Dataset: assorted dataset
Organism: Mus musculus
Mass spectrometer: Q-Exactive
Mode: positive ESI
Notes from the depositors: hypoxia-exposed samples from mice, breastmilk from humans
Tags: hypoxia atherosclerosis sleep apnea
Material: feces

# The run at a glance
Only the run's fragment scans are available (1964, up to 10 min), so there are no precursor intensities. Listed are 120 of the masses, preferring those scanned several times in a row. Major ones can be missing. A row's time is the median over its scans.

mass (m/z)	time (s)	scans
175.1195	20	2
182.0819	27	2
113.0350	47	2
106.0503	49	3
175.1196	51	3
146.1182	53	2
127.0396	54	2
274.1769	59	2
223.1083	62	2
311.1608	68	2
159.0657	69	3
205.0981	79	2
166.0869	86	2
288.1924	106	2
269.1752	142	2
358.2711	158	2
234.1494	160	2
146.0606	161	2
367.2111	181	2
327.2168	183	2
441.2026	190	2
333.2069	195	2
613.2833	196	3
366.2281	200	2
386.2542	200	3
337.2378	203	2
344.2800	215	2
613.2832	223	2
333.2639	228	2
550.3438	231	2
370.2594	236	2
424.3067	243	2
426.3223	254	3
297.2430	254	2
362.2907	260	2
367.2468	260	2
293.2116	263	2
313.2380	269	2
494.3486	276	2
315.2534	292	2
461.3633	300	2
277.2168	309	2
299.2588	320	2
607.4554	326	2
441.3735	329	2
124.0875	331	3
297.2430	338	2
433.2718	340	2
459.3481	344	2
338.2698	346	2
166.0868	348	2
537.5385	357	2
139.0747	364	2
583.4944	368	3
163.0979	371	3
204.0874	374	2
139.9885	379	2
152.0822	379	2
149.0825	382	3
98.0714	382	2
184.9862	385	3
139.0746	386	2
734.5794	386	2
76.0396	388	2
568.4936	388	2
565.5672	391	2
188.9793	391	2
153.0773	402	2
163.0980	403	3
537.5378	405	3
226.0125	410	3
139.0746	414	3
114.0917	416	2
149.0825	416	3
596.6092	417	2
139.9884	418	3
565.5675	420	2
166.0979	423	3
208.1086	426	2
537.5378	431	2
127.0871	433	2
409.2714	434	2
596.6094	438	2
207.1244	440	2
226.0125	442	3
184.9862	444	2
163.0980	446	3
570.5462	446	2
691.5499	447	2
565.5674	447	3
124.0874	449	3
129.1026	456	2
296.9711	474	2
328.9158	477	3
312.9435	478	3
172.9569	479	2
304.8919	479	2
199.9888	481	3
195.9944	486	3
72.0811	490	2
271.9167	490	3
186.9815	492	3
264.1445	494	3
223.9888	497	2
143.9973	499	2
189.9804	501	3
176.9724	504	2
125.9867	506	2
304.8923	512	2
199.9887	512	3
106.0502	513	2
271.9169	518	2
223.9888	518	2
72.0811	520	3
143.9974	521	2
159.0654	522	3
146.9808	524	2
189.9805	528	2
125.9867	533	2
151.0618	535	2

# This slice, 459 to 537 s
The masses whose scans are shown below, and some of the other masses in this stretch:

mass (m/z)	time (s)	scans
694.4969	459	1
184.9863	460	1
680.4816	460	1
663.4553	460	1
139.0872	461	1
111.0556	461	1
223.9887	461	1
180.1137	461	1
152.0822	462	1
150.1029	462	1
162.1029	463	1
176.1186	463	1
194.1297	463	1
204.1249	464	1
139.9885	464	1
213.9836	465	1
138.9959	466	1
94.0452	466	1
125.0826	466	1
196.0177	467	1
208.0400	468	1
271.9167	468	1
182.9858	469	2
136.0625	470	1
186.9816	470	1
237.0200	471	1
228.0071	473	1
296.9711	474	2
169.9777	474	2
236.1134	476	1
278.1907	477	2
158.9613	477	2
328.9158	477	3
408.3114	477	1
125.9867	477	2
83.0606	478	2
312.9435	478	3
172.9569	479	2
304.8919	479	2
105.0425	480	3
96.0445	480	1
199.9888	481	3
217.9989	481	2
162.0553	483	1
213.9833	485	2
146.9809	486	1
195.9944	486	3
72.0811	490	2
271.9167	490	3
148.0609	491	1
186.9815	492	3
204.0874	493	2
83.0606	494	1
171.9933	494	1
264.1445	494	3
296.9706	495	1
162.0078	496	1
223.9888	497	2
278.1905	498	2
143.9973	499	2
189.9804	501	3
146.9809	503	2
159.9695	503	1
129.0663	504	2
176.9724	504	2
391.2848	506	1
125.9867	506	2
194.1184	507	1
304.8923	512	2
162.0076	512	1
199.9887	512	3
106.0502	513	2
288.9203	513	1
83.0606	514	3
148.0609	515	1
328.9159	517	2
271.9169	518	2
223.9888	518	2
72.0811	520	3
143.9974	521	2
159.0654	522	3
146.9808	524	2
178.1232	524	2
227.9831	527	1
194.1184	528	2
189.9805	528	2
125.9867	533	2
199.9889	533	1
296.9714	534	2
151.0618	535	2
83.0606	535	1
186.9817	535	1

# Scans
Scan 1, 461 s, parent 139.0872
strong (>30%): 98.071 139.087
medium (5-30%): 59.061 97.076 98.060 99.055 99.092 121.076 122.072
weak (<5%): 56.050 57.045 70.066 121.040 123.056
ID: Best ion formula, uncertain: C7H11N2O+. Confidence 0.81.
Peak assignments:
  56.050 C3H6N+ (loss of C4H5NO)
  57.045 C2H5N2+ (loss of C5H6O)
  59.061 C2H7N2+ (loss of C5H4O)
  70.066 C4H8N+ (loss of C3H3NO)
  97.076 C5H9N2+ (loss of C2H2O)
  98.060 C5H8NO+ (loss of C2H3N)
  99.055 C4H7N2O+ (loss of C3H4)
  121.076 C7H9N2+ (loss of H2O)
  123.056 C6H7N2O+ (loss of CH4)
  139.087 C7H11N2O+ precursor

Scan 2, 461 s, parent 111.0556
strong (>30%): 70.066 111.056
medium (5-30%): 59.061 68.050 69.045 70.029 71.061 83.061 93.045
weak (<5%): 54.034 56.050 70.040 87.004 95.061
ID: Ion C5H7N2O+, likely [M+H]+ of C5H6N2O; structure open. Confidence 0.84.
Peak assignments:
  54.034 C3H4N+ (loss of C2H3NO)
  56.050 C3H6N+ (loss of C2HNO)
  68.050 C4H6N+ (loss of HNCO)
  69.045 C3H5N2+ (loss of C2H2O)
  70.029 C3H4NO+ (loss of C2H3N)
  83.061 C4H7N2+ (loss of CO)
  93.045 C5H5N2+ (loss of H2O)
  111.056 C5H7N2O+ precursor

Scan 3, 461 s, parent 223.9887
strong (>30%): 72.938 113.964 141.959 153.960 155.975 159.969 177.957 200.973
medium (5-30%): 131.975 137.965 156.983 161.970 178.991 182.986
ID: Reads as inorganic or metal-containing ion. Confidence 0.80.

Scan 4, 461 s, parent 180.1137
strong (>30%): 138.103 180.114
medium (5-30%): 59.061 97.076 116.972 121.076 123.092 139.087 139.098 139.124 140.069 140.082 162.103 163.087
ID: Composition C9H14N3O+; not identified further. Confidence 0.99.
Peak assignments:
  59.061 C2H7N2+
  97.076 C5H9N2+ (loss of C4H5NO)
  121.076 C7H9N2+ (loss of C2H5NO)
  123.092 C7H11N2+ (loss of C2H3NO)
  138.103 C7H12N3+ (loss of C2H2O)
  139.087 C7H11N2O+ (loss of C2H3N)
  140.082 C6H10N3O+ (loss of C3H4)
  162.103 C9H12N3+ (loss of H2O)
  163.087 C9H11N2O+ (loss of NH3)
  180.114 C9H14N3O+ precursor

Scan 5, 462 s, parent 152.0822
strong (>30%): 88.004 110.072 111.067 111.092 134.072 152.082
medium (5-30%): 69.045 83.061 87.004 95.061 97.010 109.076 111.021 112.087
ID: Ion C7H10N3O+, likely [M+H]+ of C7H9N3O; structure open.

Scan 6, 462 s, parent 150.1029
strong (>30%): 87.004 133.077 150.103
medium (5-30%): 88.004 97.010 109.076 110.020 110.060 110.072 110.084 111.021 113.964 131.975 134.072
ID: Composition C8H12N3+; not identified further.

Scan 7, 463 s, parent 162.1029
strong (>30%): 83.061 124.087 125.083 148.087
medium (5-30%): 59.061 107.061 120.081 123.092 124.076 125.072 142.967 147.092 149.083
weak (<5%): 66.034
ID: Composition C9H12N3+; not identified further. Confidence 0.92.
Peak assignments:
  59.061 C2H7N2+
  66.034 C4H4N+ (loss of C5H8N2)
  83.061 C4H7N2+ (loss of C5H5N)
  107.061 C6H7N2+ (loss of C3H5N)
  120.081 C8H10N+ (loss of CH2N2)
  123.092 C7H11N2+ (loss of C2HN)
  124.087 C6H10N3+ (loss of C3H2)
  148.087 C8H10N3+ (loss of CH2)

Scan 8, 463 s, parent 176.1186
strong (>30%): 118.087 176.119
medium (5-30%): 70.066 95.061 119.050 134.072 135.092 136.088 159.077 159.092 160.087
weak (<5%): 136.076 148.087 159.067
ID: Composition C10H14N3+; not identified further. A better scan would help confirm this.

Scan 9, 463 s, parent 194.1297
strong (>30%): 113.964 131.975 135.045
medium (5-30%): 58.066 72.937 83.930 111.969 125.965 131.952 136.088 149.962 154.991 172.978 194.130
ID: Best ion formula, uncertain: C10H16N3O+. A better scan would help confirm this. Some main peaks are unassigned, so the spectrum may be mixed.

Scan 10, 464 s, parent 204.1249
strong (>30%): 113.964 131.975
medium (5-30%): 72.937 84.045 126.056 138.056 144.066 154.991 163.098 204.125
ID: Best ion formula, uncertain: C10H14N5+. This ion alone may not settle the call. Some main peaks are unassigned, so the spectrum may be mixed.

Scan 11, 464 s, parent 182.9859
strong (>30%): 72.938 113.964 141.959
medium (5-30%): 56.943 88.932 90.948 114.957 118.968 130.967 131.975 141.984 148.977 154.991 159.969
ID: Reads as inorganic or metal-containing ion. Confidence 0.80.

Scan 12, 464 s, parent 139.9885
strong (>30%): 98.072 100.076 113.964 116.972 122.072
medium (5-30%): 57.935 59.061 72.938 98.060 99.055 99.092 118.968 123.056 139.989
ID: Reads as inorganic or metal-containing ion. A better scan would help confirm this. Confidence 0.78.

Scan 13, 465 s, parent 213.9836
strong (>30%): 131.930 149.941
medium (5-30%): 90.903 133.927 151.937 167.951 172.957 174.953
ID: Reads as inorganic or metal-containing ion. Confidence 0.80.

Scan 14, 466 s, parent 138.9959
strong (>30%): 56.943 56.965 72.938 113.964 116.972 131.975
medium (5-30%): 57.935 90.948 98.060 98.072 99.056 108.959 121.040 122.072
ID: Reads as inorganic or metal-containing ion. Confidence 0.80.

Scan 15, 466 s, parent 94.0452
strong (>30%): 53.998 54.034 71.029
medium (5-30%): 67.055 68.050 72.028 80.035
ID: No confident formula. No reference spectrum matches.

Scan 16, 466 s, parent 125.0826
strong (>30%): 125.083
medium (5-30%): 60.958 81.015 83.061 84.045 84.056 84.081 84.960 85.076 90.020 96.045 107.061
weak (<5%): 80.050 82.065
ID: Composition C5H9N4+; not identified further. A better scan would help confirm this.

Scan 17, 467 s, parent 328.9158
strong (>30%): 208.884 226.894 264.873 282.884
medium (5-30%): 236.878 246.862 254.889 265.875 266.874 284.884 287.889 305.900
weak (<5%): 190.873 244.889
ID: Reads as inorganic or metal-containing ion. Confidence 0.80.

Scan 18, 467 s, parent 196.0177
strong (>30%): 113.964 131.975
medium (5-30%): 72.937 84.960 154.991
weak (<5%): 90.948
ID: Reads as inorganic or metal-containing ion. Confidence 0.80.

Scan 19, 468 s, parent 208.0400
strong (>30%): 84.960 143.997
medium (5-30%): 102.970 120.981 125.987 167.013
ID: Probably not a sample metabolite as such: calcium adduct ion, CaC7H10N3O2+. Confidence 0.80.

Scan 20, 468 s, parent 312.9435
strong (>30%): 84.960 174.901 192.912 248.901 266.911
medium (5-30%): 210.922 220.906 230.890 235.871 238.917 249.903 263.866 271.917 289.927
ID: Reads as inorganic or metal-containing ion. Confidence 0.80.

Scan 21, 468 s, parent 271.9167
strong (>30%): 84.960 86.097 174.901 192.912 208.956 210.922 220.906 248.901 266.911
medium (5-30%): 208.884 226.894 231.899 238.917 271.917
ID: Reads as inorganic or metal-containing ion. Confidence 0.80.

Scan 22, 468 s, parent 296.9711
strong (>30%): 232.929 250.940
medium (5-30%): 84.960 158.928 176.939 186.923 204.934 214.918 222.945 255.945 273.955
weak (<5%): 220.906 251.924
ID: Reads as inorganic or metal-containing ion. Confidence 0.80.

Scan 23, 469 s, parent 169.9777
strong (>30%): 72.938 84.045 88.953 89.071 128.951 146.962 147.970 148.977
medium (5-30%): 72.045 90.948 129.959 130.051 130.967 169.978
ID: Reads as inorganic or metal-containing ion. Confidence 0.80.

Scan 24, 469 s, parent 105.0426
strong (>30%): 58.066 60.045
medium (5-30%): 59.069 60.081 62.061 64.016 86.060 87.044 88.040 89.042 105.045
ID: Best ion formula, uncertain: C4H6N2Na+. A better scan would help confirm this. Some main peaks are unassigned, so the spectrum may be mixed.

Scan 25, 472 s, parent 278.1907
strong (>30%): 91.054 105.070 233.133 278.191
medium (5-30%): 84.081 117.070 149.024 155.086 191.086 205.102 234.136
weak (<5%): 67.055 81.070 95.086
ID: Putatively Amitriptyline (C20H23N, [M+H]+): CN(C)CCC=C1c2ccccc2CCc2ccccc21.
Peak assignments:
  84.081 C5H10N+
  91.054 C7H7+ benzyl/tropylium
  105.070 C8H9+
  117.070 C9H9+
  155.086 C12H11+
  191.086 C15H11+ (loss of C5H13N)
  205.102 C16H13+ (loss of C4H11N)
  233.133 C18H17+ (loss of C2H7N)
  278.191 C20H24N+ precursor

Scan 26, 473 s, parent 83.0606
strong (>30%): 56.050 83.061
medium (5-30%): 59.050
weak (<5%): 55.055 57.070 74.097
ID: Ion C4H7N2+, likely [M+H]+ of C4H6N2; structure open. Confidence 0.94.
Peak assignments:
  56.050 C3H6N+ (loss of HCN)
  83.061 C4H7N2+ precursor
Ranked candidates for C4H6N2 [M+H]+:
  Fomepizole, Cc1cn[nH]c1, p=29%
  4-methylimidazole, Cc1cnc[nH]1, p=6%
  something else, p=65%

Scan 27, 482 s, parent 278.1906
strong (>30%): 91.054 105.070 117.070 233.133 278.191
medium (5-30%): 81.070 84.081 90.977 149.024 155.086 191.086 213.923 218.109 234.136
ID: Composition C20H24N+; not identified further. Confidence 1.00. Class: Dibenzocycloheptenes.
Peak assignments:
  81.070 C6H9+
  84.081 C5H10N+
  91.054 C7H7+
  105.070 C8H9+
  117.070 C9H9+
  155.086 C12H11+
  191.086 C15H11+ (loss of C5H13N)
  218.109 C17H14+•
  233.133 C18H17+ (loss of C2H7N)
  278.191 C20H24N+ precursor

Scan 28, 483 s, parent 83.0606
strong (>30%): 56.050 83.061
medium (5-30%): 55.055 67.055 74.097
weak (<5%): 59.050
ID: Ion C4H7N2+, likely [M+H]+ of C4H6N2; structure open. Confidence 0.96.
Peak assignments:
  56.050 C3H6N+ (loss of HCN)
  83.061 C4H7N2+ precursor
Ranked candidates for C4H6N2 [M+H]+:
  Fomepizole, Cc1cn[nH]c1, p=29%
  4-methylimidazole, Cc1cnc[nH]1, p=6%
  something else, p=65%

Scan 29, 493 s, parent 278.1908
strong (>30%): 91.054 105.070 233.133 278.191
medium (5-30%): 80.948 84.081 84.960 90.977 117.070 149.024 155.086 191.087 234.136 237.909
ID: Composition C20H24N+; not identified further. Confidence 1.00.
Peak assignments:
  84.081 C5H10N+
  91.054 C7H7+
  105.070 C8H9+
  117.070 C9H9+
  155.086 C12H11+
  191.087 C15H11+ (loss of C5H13N)
  233.133 C18H17+ (loss of C2H7N)
  278.191 C20H24N+ precursor

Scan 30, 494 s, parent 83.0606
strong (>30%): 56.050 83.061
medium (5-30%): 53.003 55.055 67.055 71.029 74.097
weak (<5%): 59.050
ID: Ion C4H7N2+, likely [M+H]+ of C4H6N2; structure open. Confidence 0.97.
Peak assignments:
  56.050 C3H6N+ (loss of HCN)
  83.061 C4H7N2+ precursor
Ranked candidates for C4H6N2 [M+H]+:
  Fomepizole, Cc1cn[nH]c1, p=30%
  4-methylimidazole, Cc1cnc[nH]1, p=6%
  something else, p=64%

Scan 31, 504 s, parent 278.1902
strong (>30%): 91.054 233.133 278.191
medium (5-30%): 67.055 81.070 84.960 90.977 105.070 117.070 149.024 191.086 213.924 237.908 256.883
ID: Composition C20H24N+; not identified further. Confidence 1.00. Class: Dibenzocycloheptenes.
Peak assignments:
  67.055 C5H7+
  81.070 C6H9+
  91.054 C7H7+
  105.070 C8H9+
  117.070 C9H9+
  191.086 C15H11+ (loss of C5H13N)
  233.133 C18H17+ (loss of C2H7N)
  278.191 C20H24N+ precursor

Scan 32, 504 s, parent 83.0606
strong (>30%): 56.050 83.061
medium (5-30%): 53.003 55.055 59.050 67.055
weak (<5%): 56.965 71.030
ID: Ion C4H7N2+, likely [M+H]+ of C4H6N2; structure open. Confidence 0.97.
Peak assignments:
  56.050 C3H6N+ (loss of HCN)
  83.061 C4H7N2+ precursor
Ranked candidates for C4H6N2 [M+H]+:
  Fomepizole, Cc1cn[nH]c1, p=30%
  4-methylimidazole, Cc1cnc[nH]1, p=6%
  something else, p=64%

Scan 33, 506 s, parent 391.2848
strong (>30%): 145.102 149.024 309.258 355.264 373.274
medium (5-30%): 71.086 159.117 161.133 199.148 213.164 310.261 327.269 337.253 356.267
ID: [M+H]+ of C24H38O4. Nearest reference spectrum 12-Ketolithocholic acid, CC(CCC(=O)O)C1CCC2C3CCC4CC(O)CCC4(C)C3CC(=O)C12C; the fit is partial, so an isomer is as likely. (Lipids and lipid-like molecules > Steroids and steroid derivatives).
Peak assignments:
  145.102 C11H13+
  149.024 C8H5O3+
  159.117 C12H15+
  161.133 C12H17+
  199.148 C15H19+
  213.164 C16H21+
  309.258 C23H33+
  327.269 C23H35O+ (loss of CH2O2 + H2O)
  337.253 C24H33O+ (loss of 3 H2O)
  355.264 C24H35O2+ (loss of 2 H2O)
  373.274 C24H37O3+ (loss of H2O)

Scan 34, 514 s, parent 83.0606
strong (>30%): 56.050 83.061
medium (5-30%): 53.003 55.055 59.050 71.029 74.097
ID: Ion C4H7N2+, likely [M+H]+ of C4H6N2; structure open. Confidence 0.97.
Peak assignments:
  56.050 C3H6N+ (loss of HCN)
  83.061 C4H7N2+ precursor
Ranked candidates for C4H6N2 [M+H]+:
  Fomepizole, Cc1cn[nH]c1, p=30%
  4-methylimidazole, Cc1cnc[nH]1, p=6%
  something else, p=64%

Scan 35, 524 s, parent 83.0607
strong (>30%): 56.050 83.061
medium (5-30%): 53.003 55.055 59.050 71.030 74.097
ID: Ion C4H7N2+, likely [M+H]+ of C4H6N2; structure open. Confidence 0.97.
Peak assignments:
  56.050 C3H6N+ (loss of HCN)
  83.061 C4H7N2+ precursor
Ranked candidates for C4H6N2 [M+H]+:
  Fomepizole, Cc1cn[nH]c1, p=30%
  4-methylimidazole, Cc1cnc[nH]1, p=6%
  something else, p=64%

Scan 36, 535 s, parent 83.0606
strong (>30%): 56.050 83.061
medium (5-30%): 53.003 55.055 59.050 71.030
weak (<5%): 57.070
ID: Ion C4H7N2+, likely [M+H]+ of C4H6N2; structure open. Confidence 0.96.
Peak assignments:
  56.050 C3H6N+ (loss of HCN)
  83.061 C4H7N2+ precursor
Ranked candidates for C4H6N2 [M+H]+:
  Fomepizole, Cc1cn[nH]c1, p=29%
  4-methylimidazole, Cc1cnc[nH]1, p=6%
  something else, p=65%

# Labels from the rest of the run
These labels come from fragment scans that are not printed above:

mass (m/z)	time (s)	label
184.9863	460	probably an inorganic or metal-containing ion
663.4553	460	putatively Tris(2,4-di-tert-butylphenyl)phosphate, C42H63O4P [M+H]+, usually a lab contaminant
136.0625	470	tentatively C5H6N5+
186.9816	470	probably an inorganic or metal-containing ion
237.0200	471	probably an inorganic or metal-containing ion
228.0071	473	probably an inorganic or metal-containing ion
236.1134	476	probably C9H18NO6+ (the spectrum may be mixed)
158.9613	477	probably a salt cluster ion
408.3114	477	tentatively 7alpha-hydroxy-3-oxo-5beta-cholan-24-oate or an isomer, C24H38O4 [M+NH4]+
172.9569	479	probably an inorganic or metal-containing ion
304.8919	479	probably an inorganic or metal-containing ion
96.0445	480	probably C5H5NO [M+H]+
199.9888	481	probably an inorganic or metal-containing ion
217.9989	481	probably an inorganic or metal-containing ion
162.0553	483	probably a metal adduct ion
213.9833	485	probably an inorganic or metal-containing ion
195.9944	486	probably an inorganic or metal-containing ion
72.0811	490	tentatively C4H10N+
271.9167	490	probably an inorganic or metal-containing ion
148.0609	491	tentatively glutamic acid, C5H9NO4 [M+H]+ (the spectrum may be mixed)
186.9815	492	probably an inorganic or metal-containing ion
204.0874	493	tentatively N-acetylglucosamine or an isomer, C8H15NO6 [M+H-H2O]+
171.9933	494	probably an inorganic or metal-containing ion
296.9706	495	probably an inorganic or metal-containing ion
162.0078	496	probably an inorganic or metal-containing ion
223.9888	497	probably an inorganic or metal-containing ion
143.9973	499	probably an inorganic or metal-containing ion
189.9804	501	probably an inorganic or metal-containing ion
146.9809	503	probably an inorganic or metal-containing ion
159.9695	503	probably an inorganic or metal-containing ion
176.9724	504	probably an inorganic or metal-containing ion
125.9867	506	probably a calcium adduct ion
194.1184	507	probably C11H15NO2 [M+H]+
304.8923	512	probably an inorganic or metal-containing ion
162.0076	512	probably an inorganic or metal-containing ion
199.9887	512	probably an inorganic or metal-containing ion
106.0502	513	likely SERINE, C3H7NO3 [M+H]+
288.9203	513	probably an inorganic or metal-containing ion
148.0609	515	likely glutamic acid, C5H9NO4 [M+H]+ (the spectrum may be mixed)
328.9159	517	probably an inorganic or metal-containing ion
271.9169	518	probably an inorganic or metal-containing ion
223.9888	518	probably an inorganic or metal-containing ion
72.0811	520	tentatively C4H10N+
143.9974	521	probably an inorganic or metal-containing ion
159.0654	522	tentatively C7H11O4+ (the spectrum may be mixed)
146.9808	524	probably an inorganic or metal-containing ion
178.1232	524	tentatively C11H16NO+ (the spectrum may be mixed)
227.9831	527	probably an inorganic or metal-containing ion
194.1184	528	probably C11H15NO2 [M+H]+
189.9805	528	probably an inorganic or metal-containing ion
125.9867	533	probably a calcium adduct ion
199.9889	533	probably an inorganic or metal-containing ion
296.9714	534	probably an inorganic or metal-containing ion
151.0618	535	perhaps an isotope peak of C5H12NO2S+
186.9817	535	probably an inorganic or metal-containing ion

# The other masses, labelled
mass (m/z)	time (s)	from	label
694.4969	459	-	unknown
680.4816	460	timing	probably [M+NH4]+ of the molecule that gives 663.4553 (putatively Tris(2,4-di-tert-butylphenyl)phosphate), usually a lab contaminant
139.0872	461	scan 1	tentatively C7H11N2O+
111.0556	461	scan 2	probably C5H6N2O [M+H]+
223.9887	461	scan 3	probably an inorganic or metal-containing ion
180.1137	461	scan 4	C9H14N3O+
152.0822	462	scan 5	probably C7H9N3O [M+H]+
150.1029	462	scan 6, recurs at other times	probably C8H12N3+ (perhaps background, or a peak's tail)
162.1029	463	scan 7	C9H12N3+
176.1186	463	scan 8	probably C10H14N3+
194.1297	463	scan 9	tentatively C10H16N3O+ (the spectrum may be mixed)
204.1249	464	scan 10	tentatively C10H14N5+ (the spectrum may be mixed)
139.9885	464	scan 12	probably an inorganic or metal-containing ion
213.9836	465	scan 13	probably an inorganic or metal-containing ion
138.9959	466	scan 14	probably an inorganic or metal-containing ion
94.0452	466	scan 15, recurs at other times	unknown (perhaps background, or a peak's tail)
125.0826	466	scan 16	probably C5H9N4+
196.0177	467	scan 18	probably an inorganic or metal-containing ion
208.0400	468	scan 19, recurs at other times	probably a calcium adduct ion (perhaps background, or a peak's tail)
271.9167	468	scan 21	probably an inorganic or metal-containing ion
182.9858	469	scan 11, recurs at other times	probably an inorganic or metal-containing ion (perhaps background, or a peak's tail)
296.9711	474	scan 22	probably an inorganic or metal-containing ion
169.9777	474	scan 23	probably an inorganic or metal-containing ion
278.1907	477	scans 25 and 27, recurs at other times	putatively Amitriptyline, C20H23N [M+H]+ (perhaps background, or a peak's tail)
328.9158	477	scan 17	probably an inorganic or metal-containing ion
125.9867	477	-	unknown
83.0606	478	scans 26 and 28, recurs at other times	probably C4H6N2 [M+H]+ (perhaps background, or a peak's tail)
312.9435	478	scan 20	probably an inorganic or metal-containing ion
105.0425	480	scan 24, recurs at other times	tentatively C4H6N2Na+ (the spectrum may be mixed) (perhaps background, or a peak's tail)
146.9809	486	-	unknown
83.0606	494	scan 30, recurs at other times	probably C4H6N2 [M+H]+ (perhaps background, or a peak's tail)
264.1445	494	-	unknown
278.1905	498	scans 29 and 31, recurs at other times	C20H24N+ (perhaps background, or a peak's tail)
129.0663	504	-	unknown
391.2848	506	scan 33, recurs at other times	tentatively 12-Ketolithocholic acid or an isomer, C24H38O4 [M+H]+ (perhaps background, or a peak's tail)
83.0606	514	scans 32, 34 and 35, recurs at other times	probably C4H6N2 [M+H]+ (perhaps background, or a peak's tail)
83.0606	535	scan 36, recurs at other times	probably C4H6N2 [M+H]+ (perhaps background, or a peak's tail)

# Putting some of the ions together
- At 460 s, 2 masses probably come from one molecule, putatively Tris(2,4-di-tert-butylphenyl)phosphate (C42H63O4P), usually a lab contaminant: 663.4553 [M+H]+ and 680.4816 [M+NH4]+.